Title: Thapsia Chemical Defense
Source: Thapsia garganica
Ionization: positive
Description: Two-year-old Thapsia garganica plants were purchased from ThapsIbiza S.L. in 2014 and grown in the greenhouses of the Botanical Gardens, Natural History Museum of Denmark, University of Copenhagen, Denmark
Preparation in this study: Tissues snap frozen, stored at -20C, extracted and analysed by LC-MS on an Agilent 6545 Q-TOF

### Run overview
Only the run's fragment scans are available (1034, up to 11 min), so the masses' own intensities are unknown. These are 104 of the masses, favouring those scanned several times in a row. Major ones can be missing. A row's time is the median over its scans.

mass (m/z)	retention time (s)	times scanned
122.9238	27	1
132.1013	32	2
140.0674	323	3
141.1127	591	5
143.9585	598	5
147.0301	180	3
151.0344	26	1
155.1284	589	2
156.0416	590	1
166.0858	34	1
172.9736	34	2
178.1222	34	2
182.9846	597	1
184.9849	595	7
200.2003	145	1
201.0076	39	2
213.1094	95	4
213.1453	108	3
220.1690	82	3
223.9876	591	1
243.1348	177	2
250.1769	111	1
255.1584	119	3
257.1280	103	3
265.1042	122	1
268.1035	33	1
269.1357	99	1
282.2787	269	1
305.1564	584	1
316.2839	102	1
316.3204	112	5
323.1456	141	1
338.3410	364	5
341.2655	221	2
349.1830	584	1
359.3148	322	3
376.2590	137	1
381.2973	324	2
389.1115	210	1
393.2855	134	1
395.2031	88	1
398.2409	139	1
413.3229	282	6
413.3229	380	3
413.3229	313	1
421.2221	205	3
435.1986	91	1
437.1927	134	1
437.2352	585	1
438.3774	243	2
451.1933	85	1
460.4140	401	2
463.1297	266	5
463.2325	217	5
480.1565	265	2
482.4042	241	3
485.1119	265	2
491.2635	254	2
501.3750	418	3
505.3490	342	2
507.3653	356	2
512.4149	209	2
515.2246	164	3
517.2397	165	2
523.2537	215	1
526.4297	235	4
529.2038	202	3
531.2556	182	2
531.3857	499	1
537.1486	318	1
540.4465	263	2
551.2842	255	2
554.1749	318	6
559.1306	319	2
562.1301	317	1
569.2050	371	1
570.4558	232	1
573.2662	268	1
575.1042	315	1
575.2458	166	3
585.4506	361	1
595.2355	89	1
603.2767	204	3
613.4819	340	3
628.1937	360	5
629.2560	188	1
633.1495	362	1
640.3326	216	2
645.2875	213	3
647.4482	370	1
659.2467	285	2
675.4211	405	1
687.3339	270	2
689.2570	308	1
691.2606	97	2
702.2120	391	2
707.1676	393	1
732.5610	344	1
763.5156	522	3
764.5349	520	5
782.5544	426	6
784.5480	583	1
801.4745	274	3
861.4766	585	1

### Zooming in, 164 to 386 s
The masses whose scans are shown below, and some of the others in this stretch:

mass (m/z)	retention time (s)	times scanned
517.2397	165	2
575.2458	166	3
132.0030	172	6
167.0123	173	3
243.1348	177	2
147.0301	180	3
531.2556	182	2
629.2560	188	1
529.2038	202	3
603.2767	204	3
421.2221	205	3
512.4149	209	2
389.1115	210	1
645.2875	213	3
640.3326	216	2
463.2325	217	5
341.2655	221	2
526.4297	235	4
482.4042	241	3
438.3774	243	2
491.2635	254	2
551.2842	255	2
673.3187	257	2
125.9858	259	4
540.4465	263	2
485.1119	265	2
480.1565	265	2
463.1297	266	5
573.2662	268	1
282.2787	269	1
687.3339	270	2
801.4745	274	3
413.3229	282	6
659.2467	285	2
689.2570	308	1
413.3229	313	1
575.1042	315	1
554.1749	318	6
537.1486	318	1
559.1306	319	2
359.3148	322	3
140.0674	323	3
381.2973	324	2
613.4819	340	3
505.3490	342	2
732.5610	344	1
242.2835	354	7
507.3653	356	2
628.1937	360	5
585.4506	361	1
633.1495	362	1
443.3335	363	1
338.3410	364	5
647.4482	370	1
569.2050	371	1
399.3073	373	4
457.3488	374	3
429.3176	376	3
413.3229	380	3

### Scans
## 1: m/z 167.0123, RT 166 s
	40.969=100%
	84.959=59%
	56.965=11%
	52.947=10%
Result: Likely inorganic or metal-containing ion.

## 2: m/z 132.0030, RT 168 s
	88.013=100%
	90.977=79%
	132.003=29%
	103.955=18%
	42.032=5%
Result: Probably not a sample metabolite as such: salt cluster ion, C3H4NO2Na2+. A better scan would help confirm this.

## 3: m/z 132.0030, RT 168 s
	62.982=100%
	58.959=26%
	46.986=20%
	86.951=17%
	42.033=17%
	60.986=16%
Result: Likely inorganic or metal-containing ion.

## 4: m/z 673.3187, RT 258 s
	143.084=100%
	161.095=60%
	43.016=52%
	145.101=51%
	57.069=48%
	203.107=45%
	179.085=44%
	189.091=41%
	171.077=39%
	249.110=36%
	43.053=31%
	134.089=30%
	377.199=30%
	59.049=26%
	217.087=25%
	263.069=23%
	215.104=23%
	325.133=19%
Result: Best ion formula, uncertain: C36H49O12+. A better scan would help confirm this.
Possible structures for C36H48O12 [M+H]+ (probability):
- C=CCC1=CC2(OC)C(=O)C(OC)(OC)C1CC2CC1=CC2(OC)C(=O)C(OC)(OC)C1C1C(OC)(OC)C(=O)C(OC)=CC12CC=C: 0.30
- none of these: 0.70
Peak assignments:
- 43.053 C3H7+
- 57.069 C4H9+
- 59.049 C3H7O+
- 143.084 C11H11+
- 145.101 C11H13+
- 161.095 C11H13O+
- 179.085 C14H11+
- 189.091 C12H13O2+
- 203.107 C13H15O2+
- 217.087 C13H13O3+
- 249.110 C14H17O4+
- 263.069 C17H11O3+

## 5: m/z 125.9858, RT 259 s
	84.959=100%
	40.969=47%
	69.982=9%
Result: Likely inorganic or metal-containing ion.

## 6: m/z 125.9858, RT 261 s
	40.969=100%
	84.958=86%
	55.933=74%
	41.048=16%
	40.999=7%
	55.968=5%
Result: Likely inorganic or metal-containing ion.

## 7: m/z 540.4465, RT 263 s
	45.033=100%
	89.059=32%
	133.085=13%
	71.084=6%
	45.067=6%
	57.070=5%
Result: C28H62NO8+; most likely C28H58O8 as [M+NH4]+. No structure assigned. Class: Organooxygen compounds.
Possible structures for C28H58O8 [M+NH4]+ (probability):
- CCCCCCCCCCCCCCOCCOCCOCCOCCOCCOCCOCCO: 0.48
- none of these: 0.52
Peak assignments:
- 45.033 C2H5O+
- 57.070 C4H9+
- 71.084 C5H11+

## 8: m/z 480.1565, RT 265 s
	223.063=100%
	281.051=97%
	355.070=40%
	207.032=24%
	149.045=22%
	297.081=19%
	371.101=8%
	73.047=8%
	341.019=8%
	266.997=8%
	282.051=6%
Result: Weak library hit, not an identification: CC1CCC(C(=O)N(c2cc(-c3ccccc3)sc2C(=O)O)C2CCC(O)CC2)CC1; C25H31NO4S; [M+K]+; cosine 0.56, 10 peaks.

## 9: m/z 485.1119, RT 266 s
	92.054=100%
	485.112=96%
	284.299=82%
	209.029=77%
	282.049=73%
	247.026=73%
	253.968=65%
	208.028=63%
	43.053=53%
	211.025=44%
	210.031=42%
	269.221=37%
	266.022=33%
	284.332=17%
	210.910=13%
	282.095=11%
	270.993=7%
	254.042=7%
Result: Best ion formula, uncertain: C23H21F3N2NaO3S+. Another ion of the same compound would help confirm this.
Peak assignments:
- 43.053 C3H7+
- 209.029 C8H5F3N2Na+
- 282.049 C15H8F3NNa+
- 485.112 C23H21F3N2NaO3S+ (precursor)

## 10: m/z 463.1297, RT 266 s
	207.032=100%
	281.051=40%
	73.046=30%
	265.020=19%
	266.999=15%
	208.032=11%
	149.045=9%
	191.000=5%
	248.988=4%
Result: Likely siloxane background ion.

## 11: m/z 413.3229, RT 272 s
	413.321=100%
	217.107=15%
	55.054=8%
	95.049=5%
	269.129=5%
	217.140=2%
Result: Best ion formula, uncertain: C22H46NaO5+. A better scan would help confirm this.

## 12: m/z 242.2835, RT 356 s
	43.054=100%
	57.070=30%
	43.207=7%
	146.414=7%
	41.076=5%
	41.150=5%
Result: The ion is C16H36N+. Class: Organonitrogen compounds.
Peak assignments:
- 43.054 C3H7+
- 57.070 C4H9+

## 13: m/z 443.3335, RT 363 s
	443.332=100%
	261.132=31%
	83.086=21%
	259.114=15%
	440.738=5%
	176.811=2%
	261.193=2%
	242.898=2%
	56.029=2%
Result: Best ion formula, uncertain: C23H48NaO6+.
Possible structures for C23H48O6 [M+Na]+ (probability):
- 2-[2-[2-[2-(2-tridecoxyethoxy)ethoxy]ethoxy]ethoxy]ethanol, CCCCCCCCCCCCCOCCOCCOCCOCCOCCO: 0.14
- CCCCCCCCC(CCCC)OCCOCCOCCOCCOCCO: 0.05
- CCCCCCCC(CCCCC)OCCOCCOCCOCCOCCO: 0.03
- none of these: 0.78
Peak assignments:
- 83.086 C6H11+
- 259.114 C10H20NaO6+
- 261.132 C10H22NaO6+
- 443.332 C23H48NaO6+ (precursor)

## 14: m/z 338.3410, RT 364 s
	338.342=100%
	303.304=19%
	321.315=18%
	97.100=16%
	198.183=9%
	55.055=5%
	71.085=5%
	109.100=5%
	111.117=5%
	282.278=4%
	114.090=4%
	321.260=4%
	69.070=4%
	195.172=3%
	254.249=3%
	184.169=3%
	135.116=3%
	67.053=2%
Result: Tentatively the lipid FA 22:1 amide (C22H43NO, [M+H]+).
Peak assignments:
- 55.055 C4H7+
- 67.053 C5H7+
- 69.070 C5H9+
- 71.085 C5H11+
- 97.100 C7H13+
- 109.100 C8H13+
- 111.117 C8H15+
- 114.090 C6H12NO+
- 135.116 C10H15+
- 184.169 C11H22NO+
- 198.183 C12H24NO+
- 254.249 C16H32NO+
- 282.278 C18H36NO+
- 303.304 C22H39+
- 321.315 C22H41O+
- 338.342 C22H44NO+ (precursor)

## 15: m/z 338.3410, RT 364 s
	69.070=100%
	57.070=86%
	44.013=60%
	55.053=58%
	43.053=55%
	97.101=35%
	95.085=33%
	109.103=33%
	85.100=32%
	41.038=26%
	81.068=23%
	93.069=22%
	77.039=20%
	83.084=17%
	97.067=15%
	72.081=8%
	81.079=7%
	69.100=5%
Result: C22H44NO+; most likely C22H43NO as [M+H]+. No structure assigned.
Peak assignments:
- 41.038 C3H5+
- 43.053 C3H7+
- 44.013 CH2NO+
- 55.053 C4H7+
- 57.070 C4H9+
- 69.070 C5H9+
- 72.081 C4H10N+
- 77.039 C6H5+
- 83.084 C6H11+
- 85.100 C6H13+
- 93.069 C7H9+
- 95.085 C7H11+
- 97.101 C7H13+

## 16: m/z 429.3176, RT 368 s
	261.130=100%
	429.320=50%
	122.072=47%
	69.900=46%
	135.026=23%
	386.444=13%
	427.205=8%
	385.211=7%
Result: Best ion formula, uncertain: C22H46NaO6+. A better scan would help confirm this.
Peak assignments:
- 122.072 C8H10O+•
- 261.130 C10H22NaO6+
- 429.320 C22H46NaO6+ (precursor)

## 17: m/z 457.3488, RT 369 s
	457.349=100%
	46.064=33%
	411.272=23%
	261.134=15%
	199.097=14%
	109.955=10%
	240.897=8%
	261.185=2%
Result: Best ion formula, uncertain: C24H50NaO6+. A better scan would help confirm this.

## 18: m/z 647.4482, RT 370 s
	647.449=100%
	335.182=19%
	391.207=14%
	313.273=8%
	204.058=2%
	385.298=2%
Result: C36H64NaO8+; most likely C36H64O8 as [M+Na]+. No structure assigned.
Peak assignments:
- 313.273 C19H37O3+
- 391.207 C20H32NaO6+
- 647.449 C36H64NaO8+ (precursor)

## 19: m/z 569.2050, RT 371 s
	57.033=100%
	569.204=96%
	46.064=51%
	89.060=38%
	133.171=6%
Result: [M+H]+ of C30H33ClN2O7, probably CCC(=O)c1ccc(Cl)cc1-c1cc(=O)n(C(CCOC(C)(C)C)C(=O)Nc2ccc(C(=O)O)cc2)cc1OC.
Possible structures for C30H33ClN2O7 [M+H]+ (probability):
- CCC(=O)c1ccc(Cl)cc1-c1cc(=O)n(C(CCOC(C)(C)C)C(=O)Nc2ccc(C(=O)O)cc2)cc1OC: 0.71
- none of these: 0.29
Peak assignments:
- 46.064 C2H8N+
- 57.033 C3H5O+
- 569.204 C30H34ClN2O7+ (precursor)

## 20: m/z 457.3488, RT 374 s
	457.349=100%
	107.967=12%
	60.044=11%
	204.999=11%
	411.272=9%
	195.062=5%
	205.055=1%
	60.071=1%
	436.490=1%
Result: Best ion formula, uncertain: C24H50NaO6+. A better scan would help confirm this.

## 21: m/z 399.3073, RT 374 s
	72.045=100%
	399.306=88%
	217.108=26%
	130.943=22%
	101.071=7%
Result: Low-mass fragments fit 101.071 C4H9N2O+, 72.045 C3H6NO+.

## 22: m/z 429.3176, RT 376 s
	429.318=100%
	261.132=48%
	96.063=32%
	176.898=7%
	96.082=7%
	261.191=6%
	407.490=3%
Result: Best ion formula, uncertain: C22H46NaO6+. A better scan would help confirm this.

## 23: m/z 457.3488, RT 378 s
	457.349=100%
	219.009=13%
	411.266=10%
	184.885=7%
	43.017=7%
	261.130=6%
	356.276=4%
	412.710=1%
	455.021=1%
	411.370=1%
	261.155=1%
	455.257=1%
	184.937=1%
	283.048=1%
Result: Best ion formula, uncertain: C24H50NaO6+. A better scan would help confirm this.

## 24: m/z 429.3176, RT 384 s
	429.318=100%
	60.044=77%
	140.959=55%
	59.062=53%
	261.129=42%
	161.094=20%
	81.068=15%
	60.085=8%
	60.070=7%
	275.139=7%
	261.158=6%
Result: Best ion formula, uncertain: C22H46NaO6+. A better scan would help confirm this. Much of the strong signal is not assigned to this ion.

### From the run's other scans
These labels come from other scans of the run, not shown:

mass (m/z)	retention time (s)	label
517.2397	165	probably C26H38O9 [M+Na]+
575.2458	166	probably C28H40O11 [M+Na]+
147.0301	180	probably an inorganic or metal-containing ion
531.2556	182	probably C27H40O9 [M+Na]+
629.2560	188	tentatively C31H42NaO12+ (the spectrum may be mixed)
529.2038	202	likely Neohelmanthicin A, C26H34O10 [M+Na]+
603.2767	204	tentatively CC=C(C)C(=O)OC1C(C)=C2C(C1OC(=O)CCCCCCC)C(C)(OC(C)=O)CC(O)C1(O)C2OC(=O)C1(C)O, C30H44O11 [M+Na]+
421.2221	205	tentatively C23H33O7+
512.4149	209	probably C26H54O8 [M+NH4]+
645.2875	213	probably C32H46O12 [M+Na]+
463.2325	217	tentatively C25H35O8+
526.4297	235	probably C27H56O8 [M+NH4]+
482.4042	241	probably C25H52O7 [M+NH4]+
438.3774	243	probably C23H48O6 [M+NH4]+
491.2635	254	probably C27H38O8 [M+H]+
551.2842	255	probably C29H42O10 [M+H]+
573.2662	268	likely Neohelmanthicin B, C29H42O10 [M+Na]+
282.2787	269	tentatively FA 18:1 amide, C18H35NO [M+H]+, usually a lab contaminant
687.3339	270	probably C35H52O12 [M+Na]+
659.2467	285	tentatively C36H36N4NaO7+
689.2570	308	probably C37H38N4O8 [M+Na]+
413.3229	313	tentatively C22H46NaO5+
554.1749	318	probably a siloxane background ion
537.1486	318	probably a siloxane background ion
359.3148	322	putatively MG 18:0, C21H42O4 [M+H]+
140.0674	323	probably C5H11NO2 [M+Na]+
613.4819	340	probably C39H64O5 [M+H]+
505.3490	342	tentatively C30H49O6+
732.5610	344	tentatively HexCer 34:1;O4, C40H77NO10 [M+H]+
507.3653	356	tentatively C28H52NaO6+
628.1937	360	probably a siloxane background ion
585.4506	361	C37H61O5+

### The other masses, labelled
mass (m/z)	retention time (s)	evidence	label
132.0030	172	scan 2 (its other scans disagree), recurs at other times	probably a salt cluster ion (perhaps background, or a peak's tail)
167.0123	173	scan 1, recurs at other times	probably an inorganic or metal-containing ion (perhaps background, or a peak's tail)
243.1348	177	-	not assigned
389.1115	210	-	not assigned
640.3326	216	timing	probably [M+NH4]+ of the molecule that gives 645.2875 (C32H46O12)
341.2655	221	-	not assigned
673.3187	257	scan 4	tentatively C36H49O12+
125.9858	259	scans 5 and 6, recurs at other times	probably an inorganic or metal-containing ion (perhaps background, or a peak's tail)
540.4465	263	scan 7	probably C28H58O8 [M+NH4]+
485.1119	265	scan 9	tentatively C23H21F3N2NaO3S+
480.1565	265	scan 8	not assigned
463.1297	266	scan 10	probably a siloxane background ion
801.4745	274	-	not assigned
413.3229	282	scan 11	tentatively C22H46NaO5+
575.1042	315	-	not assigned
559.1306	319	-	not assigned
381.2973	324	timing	probably [M+Na]+ of the molecule that gives 359.3148 (putatively MG 18:0)
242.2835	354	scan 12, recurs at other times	C16H36N+ (perhaps background, or a peak's tail)
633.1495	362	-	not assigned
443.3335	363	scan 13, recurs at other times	tentatively C23H48NaO6+ (perhaps background, or a peak's tail)
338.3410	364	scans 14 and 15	tentatively FA 22:1 amide, C22H43NO [M+H]+, usually a lab contaminant
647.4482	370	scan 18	probably C36H64O8 [M+Na]+
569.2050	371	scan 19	likely CCC(=O)c1ccc(Cl)cc1-c1cc(=O)n(C(CCOC(C)(C)C)C(=O)Nc2ccc(C(=O)O)cc2)cc1OC, C30H33ClN2O7 [M+H]+
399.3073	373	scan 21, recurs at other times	not assigned (perhaps background, or a peak's tail)
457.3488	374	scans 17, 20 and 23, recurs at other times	tentatively C24H50NaO6+ (perhaps background, or a peak's tail)
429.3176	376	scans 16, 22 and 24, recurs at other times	tentatively C22H46NaO6+ (perhaps background, or a peak's tail)
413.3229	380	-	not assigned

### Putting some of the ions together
- At 213 s, 2 masses probably come from one molecule, C32H46O12: 645.2875 [M+Na]+ and 640.3326 [M+NH4]+.
- At 322 s, 2 masses probably come from one molecule, putatively MG 18:0 (C21H42O4): 359.3148 [M+H]+ and 381.2973 [M+Na]+.